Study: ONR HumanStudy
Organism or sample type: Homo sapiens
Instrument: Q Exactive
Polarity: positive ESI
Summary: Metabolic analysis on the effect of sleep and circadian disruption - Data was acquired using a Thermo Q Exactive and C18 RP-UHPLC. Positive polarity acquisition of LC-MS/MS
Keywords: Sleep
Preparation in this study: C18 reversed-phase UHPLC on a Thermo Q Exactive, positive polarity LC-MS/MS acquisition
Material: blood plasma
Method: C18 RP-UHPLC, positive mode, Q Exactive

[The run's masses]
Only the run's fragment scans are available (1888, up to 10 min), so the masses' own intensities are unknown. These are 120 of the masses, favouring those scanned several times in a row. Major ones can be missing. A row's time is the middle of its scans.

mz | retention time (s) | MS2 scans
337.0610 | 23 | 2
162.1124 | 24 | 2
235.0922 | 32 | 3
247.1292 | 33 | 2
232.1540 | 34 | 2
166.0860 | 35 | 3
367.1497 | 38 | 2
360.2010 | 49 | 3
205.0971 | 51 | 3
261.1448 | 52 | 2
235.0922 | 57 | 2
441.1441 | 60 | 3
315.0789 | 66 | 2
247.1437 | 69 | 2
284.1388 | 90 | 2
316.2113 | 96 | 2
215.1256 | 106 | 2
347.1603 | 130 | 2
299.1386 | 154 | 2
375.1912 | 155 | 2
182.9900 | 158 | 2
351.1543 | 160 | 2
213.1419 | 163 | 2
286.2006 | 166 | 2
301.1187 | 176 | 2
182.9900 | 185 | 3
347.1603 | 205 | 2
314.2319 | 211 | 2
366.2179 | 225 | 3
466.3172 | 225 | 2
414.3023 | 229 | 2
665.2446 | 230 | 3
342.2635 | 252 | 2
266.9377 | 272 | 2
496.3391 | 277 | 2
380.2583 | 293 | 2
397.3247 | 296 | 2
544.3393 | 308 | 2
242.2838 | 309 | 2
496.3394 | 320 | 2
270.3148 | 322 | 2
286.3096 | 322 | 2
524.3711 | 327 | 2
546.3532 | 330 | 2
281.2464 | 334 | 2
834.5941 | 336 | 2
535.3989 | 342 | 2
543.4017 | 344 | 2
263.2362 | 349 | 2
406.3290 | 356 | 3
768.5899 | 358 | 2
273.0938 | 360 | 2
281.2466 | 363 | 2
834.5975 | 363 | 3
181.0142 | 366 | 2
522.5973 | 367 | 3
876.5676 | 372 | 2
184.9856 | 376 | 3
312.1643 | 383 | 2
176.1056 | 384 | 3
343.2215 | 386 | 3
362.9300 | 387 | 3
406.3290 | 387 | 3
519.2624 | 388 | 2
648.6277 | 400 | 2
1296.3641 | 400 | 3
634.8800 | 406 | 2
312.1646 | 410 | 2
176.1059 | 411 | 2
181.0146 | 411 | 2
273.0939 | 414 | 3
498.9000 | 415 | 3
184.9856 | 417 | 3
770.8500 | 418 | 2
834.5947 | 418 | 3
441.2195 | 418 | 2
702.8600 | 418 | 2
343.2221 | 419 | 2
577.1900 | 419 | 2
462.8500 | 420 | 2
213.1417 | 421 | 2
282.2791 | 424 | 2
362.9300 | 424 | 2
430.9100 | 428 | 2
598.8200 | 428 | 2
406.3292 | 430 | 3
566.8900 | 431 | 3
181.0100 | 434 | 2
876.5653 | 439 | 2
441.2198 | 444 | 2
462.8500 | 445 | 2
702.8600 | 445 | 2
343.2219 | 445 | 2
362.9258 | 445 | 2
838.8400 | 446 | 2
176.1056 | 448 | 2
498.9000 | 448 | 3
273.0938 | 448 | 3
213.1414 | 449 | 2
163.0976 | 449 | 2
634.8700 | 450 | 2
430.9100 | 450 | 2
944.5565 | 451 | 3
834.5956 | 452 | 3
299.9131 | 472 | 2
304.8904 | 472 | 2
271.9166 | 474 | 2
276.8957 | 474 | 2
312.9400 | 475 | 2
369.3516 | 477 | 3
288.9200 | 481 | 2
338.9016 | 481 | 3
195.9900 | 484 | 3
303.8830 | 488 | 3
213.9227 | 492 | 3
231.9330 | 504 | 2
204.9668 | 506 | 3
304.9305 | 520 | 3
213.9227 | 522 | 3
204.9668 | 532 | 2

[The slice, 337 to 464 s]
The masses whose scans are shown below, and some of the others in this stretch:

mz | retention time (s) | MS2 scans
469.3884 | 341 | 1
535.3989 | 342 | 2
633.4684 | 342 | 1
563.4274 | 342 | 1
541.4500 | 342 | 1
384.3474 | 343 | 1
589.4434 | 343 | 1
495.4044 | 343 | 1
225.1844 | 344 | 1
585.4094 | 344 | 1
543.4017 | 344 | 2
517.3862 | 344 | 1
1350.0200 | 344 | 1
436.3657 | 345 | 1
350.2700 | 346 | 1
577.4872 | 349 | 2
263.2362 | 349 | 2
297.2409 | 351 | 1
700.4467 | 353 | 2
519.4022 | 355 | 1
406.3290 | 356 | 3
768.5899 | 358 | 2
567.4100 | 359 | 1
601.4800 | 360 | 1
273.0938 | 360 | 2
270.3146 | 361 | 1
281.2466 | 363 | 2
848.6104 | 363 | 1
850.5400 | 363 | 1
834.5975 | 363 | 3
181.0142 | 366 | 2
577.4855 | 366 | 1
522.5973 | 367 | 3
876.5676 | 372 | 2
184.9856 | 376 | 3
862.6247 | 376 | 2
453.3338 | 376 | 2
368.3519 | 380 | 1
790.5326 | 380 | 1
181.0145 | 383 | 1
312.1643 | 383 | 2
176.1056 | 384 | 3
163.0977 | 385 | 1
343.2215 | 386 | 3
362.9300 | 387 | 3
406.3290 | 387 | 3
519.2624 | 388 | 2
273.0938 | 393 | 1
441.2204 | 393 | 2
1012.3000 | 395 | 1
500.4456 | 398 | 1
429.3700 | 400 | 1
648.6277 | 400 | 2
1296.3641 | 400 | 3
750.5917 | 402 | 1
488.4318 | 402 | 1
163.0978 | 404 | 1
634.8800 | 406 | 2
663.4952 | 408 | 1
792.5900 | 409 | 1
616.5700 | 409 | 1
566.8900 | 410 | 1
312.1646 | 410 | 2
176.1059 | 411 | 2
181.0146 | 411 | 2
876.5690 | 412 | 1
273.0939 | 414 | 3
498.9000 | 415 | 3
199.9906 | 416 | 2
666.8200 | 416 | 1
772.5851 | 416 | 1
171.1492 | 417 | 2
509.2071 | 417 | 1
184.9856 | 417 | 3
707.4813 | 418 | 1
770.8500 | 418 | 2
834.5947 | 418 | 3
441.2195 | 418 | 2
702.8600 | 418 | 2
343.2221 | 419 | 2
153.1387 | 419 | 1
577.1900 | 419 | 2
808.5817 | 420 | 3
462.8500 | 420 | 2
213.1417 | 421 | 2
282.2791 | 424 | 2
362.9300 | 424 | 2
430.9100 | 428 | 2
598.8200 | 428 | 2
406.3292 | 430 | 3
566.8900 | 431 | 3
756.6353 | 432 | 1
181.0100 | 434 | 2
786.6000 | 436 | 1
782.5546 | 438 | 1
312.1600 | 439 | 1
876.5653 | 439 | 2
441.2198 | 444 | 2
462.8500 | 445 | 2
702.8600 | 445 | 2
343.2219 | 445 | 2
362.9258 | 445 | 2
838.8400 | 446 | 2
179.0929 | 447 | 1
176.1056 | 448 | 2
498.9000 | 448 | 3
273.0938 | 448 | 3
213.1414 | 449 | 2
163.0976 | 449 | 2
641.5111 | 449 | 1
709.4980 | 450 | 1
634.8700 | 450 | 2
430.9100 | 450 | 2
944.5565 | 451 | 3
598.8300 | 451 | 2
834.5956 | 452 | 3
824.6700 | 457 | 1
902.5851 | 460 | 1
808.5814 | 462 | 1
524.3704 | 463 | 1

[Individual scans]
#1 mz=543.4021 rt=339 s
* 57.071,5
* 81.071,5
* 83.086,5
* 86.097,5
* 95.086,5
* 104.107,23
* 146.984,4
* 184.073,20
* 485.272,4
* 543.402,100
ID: Small ions: 104.107 C5H14NO+, 95.086 C7H11+, 86.097 C5H12N+, 83.086 C6H11+, 81.071 C6H9+, 57.071 C4H9+.

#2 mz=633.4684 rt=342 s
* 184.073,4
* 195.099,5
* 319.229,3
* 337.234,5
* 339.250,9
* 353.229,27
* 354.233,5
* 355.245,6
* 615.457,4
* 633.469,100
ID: Ion formula probably C36H66NaO7+. A better scan would help confirm this.
Structure candidates for C36H66O7 [M+Na]+, most likely first:
  6% CCCCCCC(O)CC=CCCCCCCCC(=O)OOOC(=O)CCCCCCCC=CCC(O)CCCCCC
  4% CCCCCC=CCC(O)C(O)CCCCCCCC(=O)OOC(=O)CCCCCCCC=CCC(O)CCCCCC (in silico)
  90% not listed
Fragment ions:
  195.099 C9H16NaO3+
  319.229 C20H31O3+
  337.234 C18H34NaO4+
  339.250 C18H36NaO4+
  353.229 C18H34NaO5+
  355.245 C18H36NaO5+
  615.457 C36H64NaO6+ (H2O lost)
  633.469 C36H66NaO7+ (precursor)

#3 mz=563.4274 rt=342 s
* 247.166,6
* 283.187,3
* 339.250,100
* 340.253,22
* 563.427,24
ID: Ion formula probably C32H60NaO6+.
Fragment ions:
  247.166 C14H24NaO2+
  339.250 C18H36NaO4+
  563.427 C32H60NaO6+ (precursor)

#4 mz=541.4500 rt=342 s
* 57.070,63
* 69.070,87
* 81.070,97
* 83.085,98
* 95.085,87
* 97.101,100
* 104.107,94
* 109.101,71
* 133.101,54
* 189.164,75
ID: Small ions: 133.101 C10H13+, 109.101 C8H13+, 104.107 C5H14NO+, 97.101 C7H13+, 95.085 C7H11+, 83.085 C6H11+, 81.070 C6H9+, 69.070 C5H9+, 57.070 C4H9+.

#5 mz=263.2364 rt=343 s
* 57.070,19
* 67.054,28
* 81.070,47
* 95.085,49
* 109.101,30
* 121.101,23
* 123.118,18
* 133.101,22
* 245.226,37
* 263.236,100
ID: Ion formula C18H31O+; adduct and structure open. Class: Fatty Acyls.
Fragment ions:
  57.070 C4H9+
  67.054 C5H7+ (C13H24O lost)
  81.070 C6H9+ (C12H22O lost)
  95.085 C7H11+ (C11H20O lost)
  109.101 C8H13+ (C10H18O lost)
  121.101 C9H13+ (C9H18O lost)
  133.101 C10H13+ (C8H18O lost)
  245.226 C18H29+ (H2O lost)
  263.236 C18H31O+ (precursor)

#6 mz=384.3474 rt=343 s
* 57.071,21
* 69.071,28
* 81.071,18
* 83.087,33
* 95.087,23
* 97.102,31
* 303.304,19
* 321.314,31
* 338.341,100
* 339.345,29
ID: C23H46NO3+; most likely C23H45NO3 as [M+H]+. No structure assigned. A better scan would help confirm this.
Fragment ions:
  57.071 C4H9+
  69.071 C5H9+
  81.071 C6H9+
  83.087 C6H11+
  303.304 C22H39+
  321.314 C22H41O+ (CH5NO2 lost)
  338.341 C22H44NO+ (CH2O2 lost)

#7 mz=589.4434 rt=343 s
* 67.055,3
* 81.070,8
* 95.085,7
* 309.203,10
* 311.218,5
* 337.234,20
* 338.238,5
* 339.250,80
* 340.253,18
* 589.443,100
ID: Small ions: 95.085 C7H11+, 81.070 C6H9+.

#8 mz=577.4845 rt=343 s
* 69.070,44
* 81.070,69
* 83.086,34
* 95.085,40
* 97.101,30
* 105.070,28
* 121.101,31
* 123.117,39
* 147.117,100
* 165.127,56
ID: Ion formula probably C36H65O5+. A better scan would help confirm this.
Fragment ions:
  69.070 C5H9+
  81.070 C6H9+
  83.086 C6H11+
  95.085 C7H11+
  97.101 C7H13+
  105.070 C8H9+
  121.101 C9H13+
  123.117 C9H15+
  147.117 C11H15+
  165.127 C11H17O+

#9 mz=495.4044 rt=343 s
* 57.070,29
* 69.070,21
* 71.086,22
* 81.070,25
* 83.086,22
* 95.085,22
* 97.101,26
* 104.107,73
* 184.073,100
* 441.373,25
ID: Precursor loses 3 H2O to 441.373. Small ions: 104.107 C5H14NO+, 97.101 C7H13+, 95.085 C7H11+, 83.086 C6H11+, 81.070 C6H9+, 71.086 C5H11+, 69.070 C5H9+, 57.070 C4H9+.

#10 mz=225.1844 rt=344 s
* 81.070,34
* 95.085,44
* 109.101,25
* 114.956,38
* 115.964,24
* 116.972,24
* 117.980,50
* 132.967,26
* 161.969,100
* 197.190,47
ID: Ion formula C14H25O2+; adduct and structure open. Much of the strong signal is not assigned to this ion.

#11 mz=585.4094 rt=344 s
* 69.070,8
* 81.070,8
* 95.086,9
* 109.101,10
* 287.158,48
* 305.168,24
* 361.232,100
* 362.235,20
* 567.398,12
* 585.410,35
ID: Precursor loses H2O to 567.398. Small ions: 109.101 C8H13+, 95.086 C7H11+, 81.070 C6H9+, 69.070 C5H9+.

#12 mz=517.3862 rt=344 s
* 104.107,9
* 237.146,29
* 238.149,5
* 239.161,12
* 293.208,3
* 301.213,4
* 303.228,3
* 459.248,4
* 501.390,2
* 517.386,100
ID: Small ions: 104.107 C5H14NO+.

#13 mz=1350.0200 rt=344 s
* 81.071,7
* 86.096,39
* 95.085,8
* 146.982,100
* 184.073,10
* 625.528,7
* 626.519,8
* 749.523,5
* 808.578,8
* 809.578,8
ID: Small ions: 95.085 C7H11+, 86.096 C5H12N+, 81.071 C6H9+.

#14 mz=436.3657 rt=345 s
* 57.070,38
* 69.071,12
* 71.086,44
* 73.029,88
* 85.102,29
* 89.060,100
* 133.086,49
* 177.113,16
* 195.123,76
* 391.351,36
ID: C23H50NO6+; most likely C23H46O6 as [M+NH4]+. No structure assigned. Class: Carboxylic acids and derivatives.
Structure candidates for C23H46O6 [M+NH4]+, most likely first:
  21% CCCCCCCCCCCCCCOCCOCCOCCOCCOC=O (in silico)
  79% not listed
Fragment ions:
  57.070 C4H9+
  69.071 C5H9+
  71.086 C5H11+
  73.029 C3H5O2+
  85.102 C6H13+
  195.123 C8H19O5+

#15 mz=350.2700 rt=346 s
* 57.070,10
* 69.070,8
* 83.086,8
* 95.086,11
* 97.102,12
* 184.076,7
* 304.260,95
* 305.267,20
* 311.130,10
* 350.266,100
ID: Small ions: 97.102 C7H13+, 95.086 C7H11+, 83.086 C6H11+, 69.070 C5H9+, 57.070 C4H9+.

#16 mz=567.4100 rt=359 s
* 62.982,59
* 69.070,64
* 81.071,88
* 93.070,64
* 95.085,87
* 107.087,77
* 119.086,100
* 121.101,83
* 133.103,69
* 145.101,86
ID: Small ions: 145.101 C11H13+, 121.101 C9H13+, 119.086 C9H11+, 95.085 C7H11+, 93.070 C7H9+, 81.071 C6H9+, 69.070 C5H9+.

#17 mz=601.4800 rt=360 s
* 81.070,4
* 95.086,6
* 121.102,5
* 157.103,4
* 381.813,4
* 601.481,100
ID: Ion formula C36H66NaO5+; adduct and structure open. Another ion of the same compound would help confirm this.

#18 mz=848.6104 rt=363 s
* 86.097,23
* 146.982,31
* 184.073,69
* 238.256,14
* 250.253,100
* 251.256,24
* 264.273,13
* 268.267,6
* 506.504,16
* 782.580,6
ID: Ion formula probably C49H87NO8P+.
Fragment ions:
  86.097 C5H12N+
  184.073 C5H15NO4P+
  250.253 C17H32N+

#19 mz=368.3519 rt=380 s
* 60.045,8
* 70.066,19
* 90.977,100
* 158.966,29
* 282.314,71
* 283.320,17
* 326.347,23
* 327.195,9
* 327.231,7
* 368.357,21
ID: Ion formula C23H46NO2+; adduct and structure open. A better scan would help confirm this. Much of the strong signal is not assigned to this ion.

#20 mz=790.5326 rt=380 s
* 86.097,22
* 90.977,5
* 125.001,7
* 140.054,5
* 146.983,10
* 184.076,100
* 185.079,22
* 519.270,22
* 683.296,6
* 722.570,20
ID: Ion formula probably C43H78NNaO8P+. A better scan would help confirm this.
Fragment ions:
  86.097 C5H12N+
  146.983 C4H4O4P+
  184.076 C12H10NO+
  519.270 C26H43NNaO6P+•

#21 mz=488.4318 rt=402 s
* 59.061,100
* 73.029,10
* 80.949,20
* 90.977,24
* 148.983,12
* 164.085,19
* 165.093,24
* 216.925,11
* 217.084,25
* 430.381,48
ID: Small ions: 73.029 C3H5O2+, 59.061 C2H7N2+.

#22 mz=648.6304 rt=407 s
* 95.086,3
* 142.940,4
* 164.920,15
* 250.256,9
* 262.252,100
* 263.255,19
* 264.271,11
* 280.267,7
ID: Tentative formulas, best first: C42H82NO3+ 0.61. Top candidate: [M+H]+ of C42H81NO3.

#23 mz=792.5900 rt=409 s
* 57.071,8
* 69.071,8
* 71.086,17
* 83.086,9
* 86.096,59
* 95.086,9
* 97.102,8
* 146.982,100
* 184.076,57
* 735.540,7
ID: Ion formula C46H83NO7P+; adduct and structure open. Class: Glycerophospholipids.
Fragment ions:
  57.071 C4H9+
  69.071 C5H9+
  71.086 C5H11+
  83.086 C6H11+
  86.096 C5H12N+
  95.086 C7H11+
  97.102 C7H13+
  184.076 C12H10NO+

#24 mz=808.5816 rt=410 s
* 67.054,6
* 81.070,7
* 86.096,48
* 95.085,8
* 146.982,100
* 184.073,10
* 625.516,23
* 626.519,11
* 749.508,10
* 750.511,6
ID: C44H84NNaO8P+; most likely C44H84NO8P as [M+Na]+. No structure assigned. Class: Glycerophospholipids.
Fragment ions:
  67.054 C5H7+
  81.070 C6H9+
  86.096 C5H12N+
  95.085 C7H11+
  146.982 C2H5NaO4P+
  749.508 C41H75NaO8P+ (C3H9N lost)

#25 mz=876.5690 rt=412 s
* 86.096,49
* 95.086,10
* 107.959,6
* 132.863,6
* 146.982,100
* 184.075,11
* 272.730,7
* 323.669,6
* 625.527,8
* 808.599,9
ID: Small ions: 95.086 C7H11+, 86.096 C5H12N+.

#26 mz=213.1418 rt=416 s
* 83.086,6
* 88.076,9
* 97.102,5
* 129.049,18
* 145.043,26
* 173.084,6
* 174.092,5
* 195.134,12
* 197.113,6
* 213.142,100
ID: Small ions: 97.102 C7H13+, 83.086 C6H11+.

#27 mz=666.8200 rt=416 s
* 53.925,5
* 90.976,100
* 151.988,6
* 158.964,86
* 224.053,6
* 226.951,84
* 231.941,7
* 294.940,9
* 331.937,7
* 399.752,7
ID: Likely inorganic or metal-containing ion.

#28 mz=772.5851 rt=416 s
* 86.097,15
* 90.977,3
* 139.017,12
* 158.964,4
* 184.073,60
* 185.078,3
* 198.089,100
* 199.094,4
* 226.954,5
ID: Ion formula C43H83NO8P+; adduct and structure open. Class: Glycerophospholipids.
Fragment ions:
  86.097 C5H12N+
  184.073 C5H15NO4P+
  198.089 C6H17NO4P+

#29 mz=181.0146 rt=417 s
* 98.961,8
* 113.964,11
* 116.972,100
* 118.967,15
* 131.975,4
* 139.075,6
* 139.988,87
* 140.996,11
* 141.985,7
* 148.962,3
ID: Likely inorganic or metal-containing ion.

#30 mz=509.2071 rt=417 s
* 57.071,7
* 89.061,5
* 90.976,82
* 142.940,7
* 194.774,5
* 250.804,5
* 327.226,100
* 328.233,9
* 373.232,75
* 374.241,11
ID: Small ions: 89.061 C4H9O2+, 57.071 C4H9+.

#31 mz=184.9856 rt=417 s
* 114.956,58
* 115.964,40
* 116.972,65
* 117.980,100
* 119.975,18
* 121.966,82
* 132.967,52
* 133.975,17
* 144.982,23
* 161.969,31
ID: Likely inorganic or metal-containing ion.

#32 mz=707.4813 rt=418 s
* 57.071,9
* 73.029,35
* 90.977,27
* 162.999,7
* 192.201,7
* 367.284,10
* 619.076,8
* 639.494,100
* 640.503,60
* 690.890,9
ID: Small ions: 73.029 C3H5O2+, 57.071 C4H9+.

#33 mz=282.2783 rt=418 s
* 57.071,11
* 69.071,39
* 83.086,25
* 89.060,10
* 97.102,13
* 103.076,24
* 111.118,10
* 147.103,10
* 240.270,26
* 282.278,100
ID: Ion formula C18H36NO+; adduct and structure open. A better scan would help confirm this.

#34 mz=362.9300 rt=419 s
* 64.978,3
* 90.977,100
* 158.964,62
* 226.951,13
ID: Likely salt cluster ion.

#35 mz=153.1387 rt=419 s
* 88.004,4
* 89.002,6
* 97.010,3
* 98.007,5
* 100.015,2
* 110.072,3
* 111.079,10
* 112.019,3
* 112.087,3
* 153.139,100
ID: Ion formula C9H17N2+; adduct and structure open. Another ion of the same compound would help confirm this.

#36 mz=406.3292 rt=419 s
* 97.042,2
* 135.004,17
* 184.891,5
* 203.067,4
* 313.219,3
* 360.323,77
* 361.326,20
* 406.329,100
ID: Ion formula probably C25H44NO3+. A better scan would help confirm this.

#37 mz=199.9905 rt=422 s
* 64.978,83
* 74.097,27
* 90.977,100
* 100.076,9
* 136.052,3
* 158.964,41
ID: Likely inorganic or metal-containing ion.

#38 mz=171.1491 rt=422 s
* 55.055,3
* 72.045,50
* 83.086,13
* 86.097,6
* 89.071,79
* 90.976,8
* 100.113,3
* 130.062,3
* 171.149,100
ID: C9H19N2O+; most likely C9H18N2O as [M+H]+. No structure assigned.
Structure candidates for C9H18N2O [M+H]+, most likely first:
  27% 3-Cyclohexyl-1,1-dimethylurea, CN(C)C(=O)NC1CCCCC1
  73% not listed
Fragment ions:
  72.045 C3H6NO+ (C6H13N lost)
  83.086 C6H11+ (C3H8N2O lost)
  86.097 C5H12N+ (C4H7NO lost)
  89.071 C3H9N2O+ (C6H10 lost)
  171.149 C9H19N2O+ (precursor)

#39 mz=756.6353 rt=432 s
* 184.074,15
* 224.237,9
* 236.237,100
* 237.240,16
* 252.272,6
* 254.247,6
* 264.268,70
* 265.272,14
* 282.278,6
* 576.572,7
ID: Fragments are those of a hexosylceramide. Mass fits HexCer 38:1;O2, C44H85NO8, as [M+H]+.
Fragment ions:
  224.237 C15H30N+
  236.237 C16H30N+
  254.247 C16H32NO+
  264.268 C18H34N+
  282.278 C18H36NO+
  576.572 C38H74NO2+ (C6H12O6 lost)

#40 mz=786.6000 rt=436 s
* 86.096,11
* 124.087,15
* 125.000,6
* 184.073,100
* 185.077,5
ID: phosphatidylcholine; PC 36:2; C44H84NO8P; [M+H]+.
Fragment ions:
  86.096 C5H12N+
  125.000 C2H6O4P+
  184.073 C5H15NO4P+

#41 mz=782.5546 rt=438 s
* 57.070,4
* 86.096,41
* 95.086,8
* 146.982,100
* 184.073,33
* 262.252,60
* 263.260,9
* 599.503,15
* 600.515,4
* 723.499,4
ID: Small ions: 95.086 C7H11+, 86.096 C5H12N+.

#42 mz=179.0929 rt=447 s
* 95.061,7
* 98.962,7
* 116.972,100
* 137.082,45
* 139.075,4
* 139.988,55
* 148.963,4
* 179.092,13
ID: Ion formula C8H11N4O+; adduct and structure open. A better scan would help confirm this. Much of the strong signal is not assigned to this ion.

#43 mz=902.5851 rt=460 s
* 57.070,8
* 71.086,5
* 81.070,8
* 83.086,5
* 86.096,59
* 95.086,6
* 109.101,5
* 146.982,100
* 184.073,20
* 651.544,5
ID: Ion formula C49H86NNaO10P+; adduct and structure open. Another ion of the same compound would help confirm this.
Fragment ions:
  57.070 C4H9+
  71.086 C5H11+
  81.070 C6H9+
  83.086 C6H11+
  86.096 C5H12N+
  95.086 C7H11+
  109.101 C8H13+
  146.982 C2H5NaO4P+

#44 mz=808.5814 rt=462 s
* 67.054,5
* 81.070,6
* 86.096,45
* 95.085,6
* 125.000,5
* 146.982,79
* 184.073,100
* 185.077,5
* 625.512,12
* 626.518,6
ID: Ion formula probably C44H84NNaO8P+.
Fragment ions:
  67.054 C5H7+
  81.070 C6H9+
  86.096 C5H12N+
  95.085 C7H11+
  146.982 C2H5NaO4P+

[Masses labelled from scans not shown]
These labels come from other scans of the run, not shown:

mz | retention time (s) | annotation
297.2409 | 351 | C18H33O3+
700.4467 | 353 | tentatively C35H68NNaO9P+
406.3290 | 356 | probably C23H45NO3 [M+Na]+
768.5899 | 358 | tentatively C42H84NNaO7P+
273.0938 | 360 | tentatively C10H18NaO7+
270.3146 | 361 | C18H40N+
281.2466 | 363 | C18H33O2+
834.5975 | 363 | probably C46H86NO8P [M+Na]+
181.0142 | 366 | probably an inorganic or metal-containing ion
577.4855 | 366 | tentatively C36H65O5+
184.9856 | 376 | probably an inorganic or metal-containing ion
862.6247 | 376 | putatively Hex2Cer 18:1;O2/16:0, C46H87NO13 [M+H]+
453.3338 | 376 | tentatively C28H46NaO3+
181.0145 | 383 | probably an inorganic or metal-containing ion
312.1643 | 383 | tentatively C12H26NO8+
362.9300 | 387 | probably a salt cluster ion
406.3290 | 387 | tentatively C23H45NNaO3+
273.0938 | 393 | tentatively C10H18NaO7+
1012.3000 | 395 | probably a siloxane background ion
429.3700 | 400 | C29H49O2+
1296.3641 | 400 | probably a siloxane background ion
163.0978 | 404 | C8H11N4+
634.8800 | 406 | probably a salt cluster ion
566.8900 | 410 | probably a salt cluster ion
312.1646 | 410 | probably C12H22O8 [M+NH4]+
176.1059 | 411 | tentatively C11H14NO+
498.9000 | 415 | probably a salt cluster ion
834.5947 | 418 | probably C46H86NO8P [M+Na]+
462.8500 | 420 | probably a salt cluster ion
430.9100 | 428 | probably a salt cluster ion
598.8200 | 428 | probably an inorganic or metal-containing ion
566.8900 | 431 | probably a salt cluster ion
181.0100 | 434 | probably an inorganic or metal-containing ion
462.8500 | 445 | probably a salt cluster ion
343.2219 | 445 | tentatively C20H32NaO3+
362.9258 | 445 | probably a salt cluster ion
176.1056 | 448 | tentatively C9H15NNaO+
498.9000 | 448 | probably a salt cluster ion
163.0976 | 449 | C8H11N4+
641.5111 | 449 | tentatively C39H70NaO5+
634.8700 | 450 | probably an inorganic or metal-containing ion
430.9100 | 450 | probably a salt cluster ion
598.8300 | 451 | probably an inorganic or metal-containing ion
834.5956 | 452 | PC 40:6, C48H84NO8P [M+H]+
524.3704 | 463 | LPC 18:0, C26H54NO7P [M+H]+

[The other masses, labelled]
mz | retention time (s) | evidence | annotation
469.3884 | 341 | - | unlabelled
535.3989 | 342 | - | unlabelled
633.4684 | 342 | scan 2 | tentatively C36H66NaO7+
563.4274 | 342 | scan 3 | tentatively C32H60NaO6+
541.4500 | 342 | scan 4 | unlabelled
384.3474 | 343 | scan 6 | probably C23H45NO3 [M+H]+
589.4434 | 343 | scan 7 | unlabelled
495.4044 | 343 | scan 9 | unlabelled
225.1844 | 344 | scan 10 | probably C14H25O2+ (the spectrum may be mixed)
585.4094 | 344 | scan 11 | unlabelled
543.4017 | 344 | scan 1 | unlabelled
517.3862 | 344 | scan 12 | unlabelled
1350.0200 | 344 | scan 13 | unlabelled
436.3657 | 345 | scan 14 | probably C23H46O6 [M+NH4]+
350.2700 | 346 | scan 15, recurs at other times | unlabelled (perhaps background, or a peak's tail)
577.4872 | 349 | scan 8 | tentatively C36H65O5+
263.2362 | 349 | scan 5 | C18H31O+
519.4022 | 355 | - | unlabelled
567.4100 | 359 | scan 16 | unlabelled
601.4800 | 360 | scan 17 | probably C36H66NaO5+
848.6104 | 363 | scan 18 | tentatively C49H87NO8P+
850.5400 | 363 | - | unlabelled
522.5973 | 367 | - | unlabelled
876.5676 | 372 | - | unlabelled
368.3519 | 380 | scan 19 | probably C23H46NO2+ (the spectrum may be mixed)
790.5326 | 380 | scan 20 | tentatively C43H78NNaO8P+
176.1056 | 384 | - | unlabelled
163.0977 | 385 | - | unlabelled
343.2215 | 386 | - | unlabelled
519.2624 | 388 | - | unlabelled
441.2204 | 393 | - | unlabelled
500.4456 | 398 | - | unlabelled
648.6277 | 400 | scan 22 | unlabelled
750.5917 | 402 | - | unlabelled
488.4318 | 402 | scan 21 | unlabelled
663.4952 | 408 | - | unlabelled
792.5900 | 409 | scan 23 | C46H83NO7P+
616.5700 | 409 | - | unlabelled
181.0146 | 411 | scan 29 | probably an inorganic or metal-containing ion
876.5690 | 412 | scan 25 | unlabelled
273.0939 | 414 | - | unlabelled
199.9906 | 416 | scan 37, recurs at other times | probably an inorganic or metal-containing ion (perhaps background, or a peak's tail)
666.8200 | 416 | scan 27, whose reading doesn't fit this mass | unlabelled
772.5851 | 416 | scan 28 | C43H83NO8P+
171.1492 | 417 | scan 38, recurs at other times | probably C9H18N2O [M+H]+ (perhaps background, or a peak's tail)
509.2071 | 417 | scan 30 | unlabelled
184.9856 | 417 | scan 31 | probably an inorganic or metal-containing ion
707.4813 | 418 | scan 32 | unlabelled
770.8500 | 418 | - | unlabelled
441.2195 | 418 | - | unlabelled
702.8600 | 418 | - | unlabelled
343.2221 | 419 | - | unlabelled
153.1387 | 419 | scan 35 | probably C9H17N2+
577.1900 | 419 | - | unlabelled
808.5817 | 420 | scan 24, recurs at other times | probably C44H84NO8P [M+Na]+ (perhaps background, or a peak's tail)
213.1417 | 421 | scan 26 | unlabelled
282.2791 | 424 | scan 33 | probably C18H36NO+
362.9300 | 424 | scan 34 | probably a salt cluster ion
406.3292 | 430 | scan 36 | tentatively C25H44NO3+
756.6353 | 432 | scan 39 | HexCer 38:1;O2, C44H85NO8 [M+H]+
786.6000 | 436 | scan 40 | PC 36:2, C44H84NO8P [M+H]+
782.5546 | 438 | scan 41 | unlabelled
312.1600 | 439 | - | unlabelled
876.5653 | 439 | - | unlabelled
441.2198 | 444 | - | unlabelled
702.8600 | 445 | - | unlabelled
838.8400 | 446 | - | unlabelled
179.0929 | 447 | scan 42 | probably C8H11N4O+ (the spectrum may be mixed)
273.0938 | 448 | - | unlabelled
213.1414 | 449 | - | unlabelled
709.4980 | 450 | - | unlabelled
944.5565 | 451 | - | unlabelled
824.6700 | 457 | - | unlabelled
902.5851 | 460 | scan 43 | probably C49H86NNaO10P+
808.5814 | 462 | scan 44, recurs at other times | tentatively C44H84NNaO8P+ (perhaps background, or a peak's tail)